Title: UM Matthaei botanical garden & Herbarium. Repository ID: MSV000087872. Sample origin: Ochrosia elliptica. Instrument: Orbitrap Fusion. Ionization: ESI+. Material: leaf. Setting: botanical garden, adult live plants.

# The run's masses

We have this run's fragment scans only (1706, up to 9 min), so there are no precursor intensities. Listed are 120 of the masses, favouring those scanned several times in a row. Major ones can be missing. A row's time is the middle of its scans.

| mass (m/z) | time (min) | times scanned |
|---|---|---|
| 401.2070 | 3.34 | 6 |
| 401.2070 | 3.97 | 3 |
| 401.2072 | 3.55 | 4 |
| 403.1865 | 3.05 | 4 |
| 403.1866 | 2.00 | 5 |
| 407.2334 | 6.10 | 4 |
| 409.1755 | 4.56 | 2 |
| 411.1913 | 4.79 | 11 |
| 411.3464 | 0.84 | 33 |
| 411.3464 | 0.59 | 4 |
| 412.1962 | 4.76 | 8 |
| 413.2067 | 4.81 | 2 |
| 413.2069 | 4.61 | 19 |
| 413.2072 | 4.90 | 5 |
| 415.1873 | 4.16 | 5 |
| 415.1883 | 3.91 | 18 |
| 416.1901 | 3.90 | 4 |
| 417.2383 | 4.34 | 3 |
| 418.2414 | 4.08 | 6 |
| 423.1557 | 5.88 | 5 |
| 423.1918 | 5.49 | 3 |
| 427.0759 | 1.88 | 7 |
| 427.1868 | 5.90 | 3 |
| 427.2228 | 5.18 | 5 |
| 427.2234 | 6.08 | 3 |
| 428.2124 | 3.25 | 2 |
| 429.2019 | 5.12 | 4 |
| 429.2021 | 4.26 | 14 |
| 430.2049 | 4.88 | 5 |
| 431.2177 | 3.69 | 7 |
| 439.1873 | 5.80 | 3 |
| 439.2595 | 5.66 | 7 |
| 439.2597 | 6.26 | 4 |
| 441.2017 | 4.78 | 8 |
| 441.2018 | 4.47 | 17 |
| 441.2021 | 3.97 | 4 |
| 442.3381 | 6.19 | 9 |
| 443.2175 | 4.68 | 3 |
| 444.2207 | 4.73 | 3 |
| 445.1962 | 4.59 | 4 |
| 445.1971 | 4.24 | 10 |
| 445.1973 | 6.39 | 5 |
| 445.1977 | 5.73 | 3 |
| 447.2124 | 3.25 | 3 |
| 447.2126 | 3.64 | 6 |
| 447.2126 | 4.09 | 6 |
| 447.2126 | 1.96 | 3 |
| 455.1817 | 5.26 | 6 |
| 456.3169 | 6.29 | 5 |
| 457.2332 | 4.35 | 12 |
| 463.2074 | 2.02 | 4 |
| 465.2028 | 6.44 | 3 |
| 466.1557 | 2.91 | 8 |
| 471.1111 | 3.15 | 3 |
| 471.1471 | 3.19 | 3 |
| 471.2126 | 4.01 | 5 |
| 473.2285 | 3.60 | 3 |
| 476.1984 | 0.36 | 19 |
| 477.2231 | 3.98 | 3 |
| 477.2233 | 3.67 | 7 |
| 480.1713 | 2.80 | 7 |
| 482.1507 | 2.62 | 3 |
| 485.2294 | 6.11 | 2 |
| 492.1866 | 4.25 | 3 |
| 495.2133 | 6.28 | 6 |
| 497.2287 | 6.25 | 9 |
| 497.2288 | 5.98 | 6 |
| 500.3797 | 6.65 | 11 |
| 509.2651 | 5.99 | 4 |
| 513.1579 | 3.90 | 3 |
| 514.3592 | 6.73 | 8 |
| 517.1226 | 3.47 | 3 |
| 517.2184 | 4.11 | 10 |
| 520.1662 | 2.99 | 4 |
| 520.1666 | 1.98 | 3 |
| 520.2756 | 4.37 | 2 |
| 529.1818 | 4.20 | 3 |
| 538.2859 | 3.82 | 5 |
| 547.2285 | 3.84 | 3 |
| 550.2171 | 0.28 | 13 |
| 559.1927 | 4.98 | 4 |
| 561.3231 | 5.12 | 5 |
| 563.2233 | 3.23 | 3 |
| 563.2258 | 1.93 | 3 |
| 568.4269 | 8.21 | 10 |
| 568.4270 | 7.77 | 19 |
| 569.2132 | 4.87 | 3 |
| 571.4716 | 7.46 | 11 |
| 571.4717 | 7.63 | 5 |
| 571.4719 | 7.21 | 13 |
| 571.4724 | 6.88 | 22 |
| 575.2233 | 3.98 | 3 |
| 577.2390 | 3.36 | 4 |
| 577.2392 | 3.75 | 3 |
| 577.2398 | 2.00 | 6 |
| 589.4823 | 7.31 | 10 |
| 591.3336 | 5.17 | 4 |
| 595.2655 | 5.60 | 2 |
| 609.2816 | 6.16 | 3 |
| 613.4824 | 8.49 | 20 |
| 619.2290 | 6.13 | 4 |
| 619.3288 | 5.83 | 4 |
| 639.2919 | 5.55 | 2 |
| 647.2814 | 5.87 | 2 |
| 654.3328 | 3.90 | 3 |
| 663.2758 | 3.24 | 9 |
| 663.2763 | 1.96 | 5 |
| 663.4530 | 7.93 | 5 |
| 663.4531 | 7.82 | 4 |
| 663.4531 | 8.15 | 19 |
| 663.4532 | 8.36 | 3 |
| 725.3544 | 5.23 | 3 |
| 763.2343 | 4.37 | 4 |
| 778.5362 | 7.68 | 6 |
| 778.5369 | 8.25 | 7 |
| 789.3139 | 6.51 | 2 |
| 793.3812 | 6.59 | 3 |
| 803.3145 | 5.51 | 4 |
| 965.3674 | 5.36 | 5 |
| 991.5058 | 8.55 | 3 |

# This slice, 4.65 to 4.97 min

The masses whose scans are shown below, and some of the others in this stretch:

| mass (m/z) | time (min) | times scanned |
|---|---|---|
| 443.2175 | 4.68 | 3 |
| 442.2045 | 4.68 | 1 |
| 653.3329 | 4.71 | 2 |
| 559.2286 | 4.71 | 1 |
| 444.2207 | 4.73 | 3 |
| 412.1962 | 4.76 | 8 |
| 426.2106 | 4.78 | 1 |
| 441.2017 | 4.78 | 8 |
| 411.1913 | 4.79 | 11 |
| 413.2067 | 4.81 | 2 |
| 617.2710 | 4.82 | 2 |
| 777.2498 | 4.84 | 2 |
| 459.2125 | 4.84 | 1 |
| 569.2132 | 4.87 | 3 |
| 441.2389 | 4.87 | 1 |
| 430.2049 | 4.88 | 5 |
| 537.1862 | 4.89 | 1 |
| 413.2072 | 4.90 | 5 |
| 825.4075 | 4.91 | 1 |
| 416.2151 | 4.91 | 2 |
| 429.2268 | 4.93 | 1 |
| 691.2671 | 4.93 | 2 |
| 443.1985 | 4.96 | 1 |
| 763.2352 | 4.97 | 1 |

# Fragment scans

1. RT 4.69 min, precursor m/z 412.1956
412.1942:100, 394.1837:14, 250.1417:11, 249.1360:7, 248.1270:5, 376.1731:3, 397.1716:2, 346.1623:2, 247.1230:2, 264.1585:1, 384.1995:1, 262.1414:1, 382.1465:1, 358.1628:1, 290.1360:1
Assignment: Ion formula probably C23H27N2O5+. What was isolated is the M+1 isotope of that ion.

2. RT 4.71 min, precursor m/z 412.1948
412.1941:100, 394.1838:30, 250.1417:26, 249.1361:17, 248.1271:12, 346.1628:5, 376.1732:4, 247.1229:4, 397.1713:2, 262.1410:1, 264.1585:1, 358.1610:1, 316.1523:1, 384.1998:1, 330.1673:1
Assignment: Composition C23H27N2O5+; not identified further. What was isolated is the M+1 isotope of that ion.

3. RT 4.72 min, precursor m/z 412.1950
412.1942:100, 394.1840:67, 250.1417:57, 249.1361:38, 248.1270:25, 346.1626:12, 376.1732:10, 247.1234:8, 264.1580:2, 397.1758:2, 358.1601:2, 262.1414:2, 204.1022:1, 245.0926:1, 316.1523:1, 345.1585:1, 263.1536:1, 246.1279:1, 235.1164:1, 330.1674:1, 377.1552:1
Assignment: Composition C23H27N2O5+; not identified further. What was isolated is the M+1 isotope of that ion.

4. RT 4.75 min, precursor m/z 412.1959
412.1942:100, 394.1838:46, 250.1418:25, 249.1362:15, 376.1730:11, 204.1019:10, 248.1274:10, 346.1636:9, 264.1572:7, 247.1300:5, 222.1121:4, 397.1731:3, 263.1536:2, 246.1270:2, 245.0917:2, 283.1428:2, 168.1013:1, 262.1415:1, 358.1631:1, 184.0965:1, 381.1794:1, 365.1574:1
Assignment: Ion formula probably C23H27N2O5+. What was isolated is the M+1 isotope of that ion.

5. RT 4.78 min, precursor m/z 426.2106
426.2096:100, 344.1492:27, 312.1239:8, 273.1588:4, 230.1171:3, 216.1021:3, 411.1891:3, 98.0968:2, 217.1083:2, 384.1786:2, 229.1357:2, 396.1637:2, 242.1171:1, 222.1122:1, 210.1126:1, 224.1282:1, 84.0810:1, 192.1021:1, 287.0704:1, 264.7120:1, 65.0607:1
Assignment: By mass alone: 98.0968 C6H12N+, 84.0810 C5H10N+. Tentative formulas, best first: C21H32NO8+, score 0.09. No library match.

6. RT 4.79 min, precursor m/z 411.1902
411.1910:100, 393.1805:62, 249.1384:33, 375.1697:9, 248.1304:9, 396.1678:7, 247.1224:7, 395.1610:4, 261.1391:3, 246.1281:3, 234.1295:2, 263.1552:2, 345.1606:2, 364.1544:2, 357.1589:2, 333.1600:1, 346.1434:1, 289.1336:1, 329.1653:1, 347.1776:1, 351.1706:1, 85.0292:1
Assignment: Likely formula C23H26N2O5 ([M+H]+, ion C23H27N2O5+).
Annotated peaks: 411.1910: precursor | 396.1678: C22H24N2O5+• | 395.1610: C22H23N2O5+ (CH4 lost) | 393.1805: C23H25N2O4+ (H2O lost) | 375.1697: C23H23N2O3+ (2 H2O lost) | 261.1391: C18H17N2+ | 249.1384: C17H17N2+ | 248.1304: C17H16N2+• | 247.1224: C17H15N2+ | 246.1281: C18H16N+

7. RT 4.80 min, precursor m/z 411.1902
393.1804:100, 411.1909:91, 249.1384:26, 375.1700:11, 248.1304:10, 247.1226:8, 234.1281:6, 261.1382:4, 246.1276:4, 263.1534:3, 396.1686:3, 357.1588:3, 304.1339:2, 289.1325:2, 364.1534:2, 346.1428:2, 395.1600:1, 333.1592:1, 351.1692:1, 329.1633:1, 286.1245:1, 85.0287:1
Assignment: Likely formula C23H26N2O5 ([M+H]+, ion C23H27N2O5+).
Annotated peaks: 411.1909: precursor | 393.1804: C23H25N2O4+ (H2O lost) | 375.1700: C23H23N2O3+ (2 H2O lost) | 261.1382: C18H17N2+ | 249.1384: C17H17N2+ | 247.1226: C17H15N2+ | 234.1281: C17H16N+

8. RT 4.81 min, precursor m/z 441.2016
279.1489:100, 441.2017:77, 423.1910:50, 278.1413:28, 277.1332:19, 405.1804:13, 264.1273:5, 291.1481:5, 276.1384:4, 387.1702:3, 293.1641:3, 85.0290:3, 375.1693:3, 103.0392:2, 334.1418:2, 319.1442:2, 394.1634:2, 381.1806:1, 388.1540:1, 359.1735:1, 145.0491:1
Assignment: Composition C24H29N2O6+; not identified further.
Annotated peaks: 441.2017: precursor | 423.1910: C24H27N2O5+ (H2O lost) | 405.1804: C24H25N2O4+ (2 H2O lost) | 291.1481: C19H19N2O+ | 279.1489: C18H19N2O+ | 278.1413: C18H18N2O+• | 277.1332: C18H17N2O+ | 276.1384: C19H18NO+

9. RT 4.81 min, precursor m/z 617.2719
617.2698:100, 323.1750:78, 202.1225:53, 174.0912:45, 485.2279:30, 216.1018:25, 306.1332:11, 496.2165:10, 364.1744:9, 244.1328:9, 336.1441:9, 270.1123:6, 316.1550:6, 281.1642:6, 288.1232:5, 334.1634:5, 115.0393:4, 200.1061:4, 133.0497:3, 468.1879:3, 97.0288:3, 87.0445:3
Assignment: Neutral losses: C5H8O4 to 485.2279. By mass alone: 115.0393 C5H7O3+. No confident formula. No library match.

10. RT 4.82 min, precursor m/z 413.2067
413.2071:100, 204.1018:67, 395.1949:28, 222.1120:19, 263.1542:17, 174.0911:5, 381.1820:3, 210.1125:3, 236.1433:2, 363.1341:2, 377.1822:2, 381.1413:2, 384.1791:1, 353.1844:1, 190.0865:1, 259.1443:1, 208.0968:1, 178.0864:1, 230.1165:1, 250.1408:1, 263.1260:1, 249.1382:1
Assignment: Composition C23H29N2O5+; not identified further.
Annotated peaks: 413.2071: precursor | 395.1949: C23H27N2O4+ (H2O lost) | 381.1820: C22H25N2O4+ (CH4O lost) | 263.1542: C18H19N2+ | 222.1120: C12H16NO3+ | 210.1125: C11H16NO3+ | 204.1018: C12H14NO2+ | 174.0911: C11H12NO+

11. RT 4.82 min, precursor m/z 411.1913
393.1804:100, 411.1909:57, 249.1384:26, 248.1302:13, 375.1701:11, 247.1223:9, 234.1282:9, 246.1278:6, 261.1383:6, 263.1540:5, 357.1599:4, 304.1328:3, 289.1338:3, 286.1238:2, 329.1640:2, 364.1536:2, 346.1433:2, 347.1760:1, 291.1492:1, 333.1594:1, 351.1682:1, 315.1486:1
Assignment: Likely formula C23H26N2O5 ([M+H]+, ion C23H27N2O5+).
Annotated peaks: 411.1909: precursor | 393.1804: C23H25N2O4+ (H2O lost) | 375.1701: C23H23N2O3+ (2 H2O lost) | 263.1540: C18H19N2+ | 261.1383: C18H17N2+ | 249.1384: C17H17N2+ | 248.1302: C17H16N2+• | 247.1223: C17H15N2+ | 246.1278: C18H16N+ | 234.1282: C17H16N+

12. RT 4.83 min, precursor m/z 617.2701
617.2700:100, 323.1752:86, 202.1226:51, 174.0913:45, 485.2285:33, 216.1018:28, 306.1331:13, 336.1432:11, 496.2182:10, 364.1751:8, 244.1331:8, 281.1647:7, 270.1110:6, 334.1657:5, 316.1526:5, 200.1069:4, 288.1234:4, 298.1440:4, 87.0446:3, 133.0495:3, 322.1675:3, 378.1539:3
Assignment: Neutral losses: C5H8O4 to 485.2285. Tentative formulas, best first: C31H41N2O11+, score 0.14. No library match.

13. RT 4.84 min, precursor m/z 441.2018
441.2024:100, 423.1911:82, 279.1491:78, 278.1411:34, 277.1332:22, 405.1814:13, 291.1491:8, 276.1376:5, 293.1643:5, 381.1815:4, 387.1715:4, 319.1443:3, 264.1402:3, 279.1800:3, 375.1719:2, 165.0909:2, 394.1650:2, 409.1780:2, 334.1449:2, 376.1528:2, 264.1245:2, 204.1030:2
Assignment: Composition C24H29N2O6+; not identified further.
Annotated peaks: 441.2024: precursor | 423.1911: C24H27N2O5+ (H2O lost) | 405.1814: C24H25N2O4+ (2 H2O lost) | 387.1715: C24H23N2O3+ (3 H2O lost) | 381.1815: C22H25N2O4+ (C2H4O2 lost) | 319.1443: C20H19N2O2+ | 293.1643: C19H21N2O+ | 291.1491: C19H19N2O+ | 279.1491: C18H19N2O+ | 278.1411: C18H18N2O+• | 277.1332: C18H17N2O+ | 276.1376: C19H18NO+

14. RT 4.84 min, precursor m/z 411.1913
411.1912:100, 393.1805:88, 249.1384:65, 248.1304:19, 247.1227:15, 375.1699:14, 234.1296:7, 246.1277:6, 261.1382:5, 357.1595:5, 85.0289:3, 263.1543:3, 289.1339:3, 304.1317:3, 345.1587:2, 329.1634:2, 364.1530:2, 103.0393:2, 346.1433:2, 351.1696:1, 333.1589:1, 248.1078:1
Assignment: Likely formula C23H26N2O5 ([M+H]+, ion C23H27N2O5+).
Annotated peaks: 411.1912: precursor | 393.1805: C23H25N2O4+ (H2O lost) | 375.1699: C23H23N2O3+ (2 H2O lost) | 357.1595: C23H21N2O2+ (3 H2O lost) | 261.1382: C18H17N2+ | 249.1384: C17H17N2+ | 248.1304: C17H16N2+• | 247.1227: C17H15N2+ | 246.1277: C18H16N+

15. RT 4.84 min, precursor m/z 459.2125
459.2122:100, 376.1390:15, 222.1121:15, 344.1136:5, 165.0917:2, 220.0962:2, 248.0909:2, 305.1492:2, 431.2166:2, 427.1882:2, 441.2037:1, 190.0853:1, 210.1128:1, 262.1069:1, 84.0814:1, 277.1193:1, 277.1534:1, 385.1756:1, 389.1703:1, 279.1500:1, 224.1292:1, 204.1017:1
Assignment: Ion formula probably C24H31N2O7+.
Annotated peaks: 459.2122: precursor | 441.2037: C24H29N2O6+ (H2O lost) | 431.2166: C23H31N2O6+ (CO lost) | 427.1882: C23H27N2O6+ (CH4O lost) | 389.1703: C20H25N2O6+ (C4H6O lost) | 385.1756: C21H25N2O5+ (C3H6O2 lost) | 376.1390: C19H22NO7+ (C5H9N lost) | 344.1136: C18H18NO6+ | 305.1492: C16H21N2O4+ | 279.1500: C18H19N2O+ | 277.1193: C14H17N2O4+ | 262.1069: C14H16NO4+ | 248.0909: C13H14NO4+ | 224.1292: C12H18NO3+ | 222.1121: C12H16NO3+ | 220.0962: C12H14NO3+ | 210.1128: C11H16NO3+ | 204.1017: C12H14NO2+ | 165.0917: C10H13O2+ | 84.0814: C5H10N+
Possible structures for C24H30N2O7 [M+H]+ (probability): dihydrokopsingine, COC(=O)N1c2c(OC)cccc2C23CCN4CCCC5(CCC12C(O)(C(=O)OC)C5O)C43 4% | COc1ccc(CCNC(=O)C(O)C(O)C2=NCCc3cc(OC)c(OC)cc32)cc1OC 4% | COC(=O)C1CC23CCC14N(C(=O)OC)c1ccccc1C4(C(=O)OC)CCN2CCC3O 3% | COc1cc(C2C(C)=NN(C(C)=O)C2c2cc(OC)c(OC)c(OC)c2)cc(OC)c1OC 3% | none of these 86%

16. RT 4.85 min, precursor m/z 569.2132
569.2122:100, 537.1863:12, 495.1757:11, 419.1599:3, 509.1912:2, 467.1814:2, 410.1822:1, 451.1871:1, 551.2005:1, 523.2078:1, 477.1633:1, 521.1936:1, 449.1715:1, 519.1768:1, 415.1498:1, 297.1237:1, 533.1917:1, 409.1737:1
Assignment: Neutral losses: CH4O to 537.1863, C2H4O2 to 509.1912. Tentative formulas, best first: C29H33N2O10+, score 0.69; C25H39NaO11P+, score 0.15. Top candidate: [M+H]+ of C29H32N2O10. Under C29H33N2O10+: fragment formulas: 551.2005 C29H31N2O9+, 537.1863 C28H29N2O9+, 533.1917 C29H29N2O8+, 523.2078 C28H31N2O8+, 521.1936 C28H29N2O8+, 519.1768 C28H27N2O8+, 509.1912 C27H29N2O8+, 495.1757 C26H27N2O8+, 467.1814 C25H27N2O7+, 451.1871 C25H27N2O6+, 449.1715 C25H25N2O6+, 419.1599 C24H23N2O5+, 415.1498 C21H23N2O7+, 410.1822 C20H28NO8+, 297.1237 C17H17N2O3+. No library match.

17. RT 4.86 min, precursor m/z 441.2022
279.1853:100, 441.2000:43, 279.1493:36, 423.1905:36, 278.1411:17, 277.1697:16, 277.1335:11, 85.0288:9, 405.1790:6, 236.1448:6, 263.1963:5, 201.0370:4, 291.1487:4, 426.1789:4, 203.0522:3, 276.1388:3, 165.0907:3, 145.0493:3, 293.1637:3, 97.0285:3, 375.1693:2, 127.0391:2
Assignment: Ion formula probably C24H29N2O6+.
Annotated peaks: 441.2000: precursor | 423.1905: C24H27N2O5+ (H2O lost) | 279.1853: C19H23N2+ | 279.1493: C18H19N2O+ | 278.1411: C18H18N2O+• | 277.1697: C19H21N2+ | 277.1335: C18H17N2O+ | 236.1448: C17H18N+ | 85.0288: C4H5O2+

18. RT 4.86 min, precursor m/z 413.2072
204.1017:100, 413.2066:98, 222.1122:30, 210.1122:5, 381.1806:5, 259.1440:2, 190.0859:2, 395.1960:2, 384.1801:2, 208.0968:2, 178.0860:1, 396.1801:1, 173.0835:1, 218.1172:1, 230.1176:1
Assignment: Composition C23H29N2O5+; not identified further.
Annotated peaks: 413.2066: precursor | 381.1806: C22H25N2O4+ (CH4O lost) | 222.1122: C12H16NO3+ | 210.1122: C11H16NO3+ | 204.1017: C12H14NO2+

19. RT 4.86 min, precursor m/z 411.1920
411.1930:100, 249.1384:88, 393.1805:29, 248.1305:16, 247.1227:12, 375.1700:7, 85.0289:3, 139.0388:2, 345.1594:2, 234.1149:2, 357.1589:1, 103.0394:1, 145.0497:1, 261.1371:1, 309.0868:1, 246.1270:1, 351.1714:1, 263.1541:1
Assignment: Composition C23H27N2O5+; not identified further.
Annotated peaks: 411.1930: precursor | 393.1805: C23H25N2O4+ (H2O lost) | 375.1700: C23H23N2O3+ (2 H2O lost) | 249.1384: C17H17N2+ | 248.1305: C17H16N2+• | 247.1227: C17H15N2+

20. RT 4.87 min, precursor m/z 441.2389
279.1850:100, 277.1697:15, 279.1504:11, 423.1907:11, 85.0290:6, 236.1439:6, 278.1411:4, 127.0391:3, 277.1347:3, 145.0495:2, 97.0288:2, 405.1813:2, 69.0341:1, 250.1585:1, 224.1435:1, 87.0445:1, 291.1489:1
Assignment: Ion formula probably C25H33N2O5+.
Annotated peaks: 279.1850: C19H23N2+ | 279.1504: C18H19N2O+ | 277.1697: C19H21N2+ | 236.1439: C17H18N+ | 85.0290: C4H5O2+

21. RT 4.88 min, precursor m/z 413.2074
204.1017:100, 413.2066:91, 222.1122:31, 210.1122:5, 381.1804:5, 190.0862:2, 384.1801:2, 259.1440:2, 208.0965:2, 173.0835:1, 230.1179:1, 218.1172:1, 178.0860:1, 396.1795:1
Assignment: Composition C23H29N2O5+; not identified further.
Annotated peaks: 413.2066: precursor | 381.1804: C22H25N2O4+ (CH4O lost) | 222.1122: C12H16NO3+ | 210.1122: C11H16NO3+ | 204.1017: C12H14NO2+

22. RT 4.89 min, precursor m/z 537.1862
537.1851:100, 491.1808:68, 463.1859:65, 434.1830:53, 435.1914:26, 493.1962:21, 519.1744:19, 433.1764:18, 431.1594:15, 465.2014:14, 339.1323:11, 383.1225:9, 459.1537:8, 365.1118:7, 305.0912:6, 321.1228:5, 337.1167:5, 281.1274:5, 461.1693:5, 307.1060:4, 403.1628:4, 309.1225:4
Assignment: Ion formula probably C27H26N6NaO5+.
Annotated peaks: 537.1851: precursor | 519.1744: C27H24N6NaO4+ (H2O lost) | 493.1962: C26H26N6NaO3+ (CO2 lost) | 491.1808: C26H24N6NaO3+ (CH2O2 lost) | 463.1859: C25H24N6NaO2+ (C2H2O3 lost) | 461.1693: C25H22N6NaO2+ (C2H4O3 lost) | 459.1537: C25H20N6NaO2+ (C2H6O3 lost) | 383.1225: C19H16N6NaO2+ | 307.1060: C16H16N2NaO3+

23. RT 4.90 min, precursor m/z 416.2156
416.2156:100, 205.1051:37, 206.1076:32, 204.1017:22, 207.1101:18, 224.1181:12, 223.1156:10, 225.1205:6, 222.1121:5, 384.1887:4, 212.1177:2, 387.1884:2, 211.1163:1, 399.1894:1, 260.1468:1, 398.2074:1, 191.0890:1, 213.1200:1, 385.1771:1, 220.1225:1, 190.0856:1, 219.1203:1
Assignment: Neutral losses: CH4O to 384.1887. Tentative formulas, best first: C20H31N3NaO5+, score 0.20. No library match.

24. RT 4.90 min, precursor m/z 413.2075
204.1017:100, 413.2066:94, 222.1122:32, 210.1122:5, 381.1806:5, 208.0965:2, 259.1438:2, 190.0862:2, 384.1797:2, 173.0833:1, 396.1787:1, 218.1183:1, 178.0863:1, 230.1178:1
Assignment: Composition C23H29N2O5+; not identified further.
Annotated peaks: 413.2066: precursor | 381.1806: C22H25N2O4+ (CH4O lost) | 222.1122: C12H16NO3+ | 210.1122: C11H16NO3+ | 204.1017: C12H14NO2+

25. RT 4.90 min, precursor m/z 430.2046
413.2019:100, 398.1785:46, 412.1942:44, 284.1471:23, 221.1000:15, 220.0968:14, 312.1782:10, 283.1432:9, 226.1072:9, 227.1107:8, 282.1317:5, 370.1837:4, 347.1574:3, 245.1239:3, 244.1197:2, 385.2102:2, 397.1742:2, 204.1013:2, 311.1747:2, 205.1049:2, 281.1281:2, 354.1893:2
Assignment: Ion formula probably C23H29N2O6+. What was isolated is the M+1 isotope of that ion.

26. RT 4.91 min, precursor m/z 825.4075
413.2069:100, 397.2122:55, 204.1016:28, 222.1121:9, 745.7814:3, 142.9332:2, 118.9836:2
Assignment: Ion formula probably C46H57N4O10+.
Annotated peaks: 413.2069: C23H29N2O5+ | 397.2122: C23H29N2O4+ | 222.1121: C12H16NO3+ | 204.1016: C12H14NO2+

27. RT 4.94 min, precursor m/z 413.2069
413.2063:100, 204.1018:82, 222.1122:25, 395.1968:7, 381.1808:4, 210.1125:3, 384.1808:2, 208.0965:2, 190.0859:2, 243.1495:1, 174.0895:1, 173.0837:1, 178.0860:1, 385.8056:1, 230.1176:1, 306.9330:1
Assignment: Composition C23H29N2O5+; not identified further.
Annotated peaks: 413.2063: precursor | 395.1968: C23H27N2O4+ (H2O lost) | 381.1808: C22H25N2O4+ (CH4O lost) | 222.1122: C12H16NO3+ | 210.1125: C11H16NO3+ | 204.1018: C12H14NO2+

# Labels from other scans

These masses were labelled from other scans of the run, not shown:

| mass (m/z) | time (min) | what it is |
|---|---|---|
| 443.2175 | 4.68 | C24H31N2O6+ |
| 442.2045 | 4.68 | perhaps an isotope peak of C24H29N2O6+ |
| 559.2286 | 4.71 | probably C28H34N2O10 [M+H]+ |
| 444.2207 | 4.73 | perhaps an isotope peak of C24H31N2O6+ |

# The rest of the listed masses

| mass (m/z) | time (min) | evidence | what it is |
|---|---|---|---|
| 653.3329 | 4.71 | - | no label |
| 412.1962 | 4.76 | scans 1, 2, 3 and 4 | perhaps an isotope peak of C23H27N2O5+ |
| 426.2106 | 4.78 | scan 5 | no label |
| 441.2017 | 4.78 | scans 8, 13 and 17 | C24H29N2O6+ |
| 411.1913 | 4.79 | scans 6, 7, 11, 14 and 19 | probably C23H26N2O5 [M+H]+ |
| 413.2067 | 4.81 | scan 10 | C23H29N2O5+ |
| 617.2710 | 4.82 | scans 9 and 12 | no label |
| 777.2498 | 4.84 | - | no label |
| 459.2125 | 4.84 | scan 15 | tentatively C24H31N2O7+ |
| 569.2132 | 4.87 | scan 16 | no label |
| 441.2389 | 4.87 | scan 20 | tentatively C25H33N2O5+ |
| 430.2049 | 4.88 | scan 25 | perhaps an isotope peak of C23H29N2O6+ |
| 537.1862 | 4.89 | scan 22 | tentatively C27H26N6NaO5+ |
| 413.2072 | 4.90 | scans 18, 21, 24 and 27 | C23H29N2O5+ |
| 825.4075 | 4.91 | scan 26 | tentatively C46H57N4O10+ |
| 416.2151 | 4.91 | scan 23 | no label |
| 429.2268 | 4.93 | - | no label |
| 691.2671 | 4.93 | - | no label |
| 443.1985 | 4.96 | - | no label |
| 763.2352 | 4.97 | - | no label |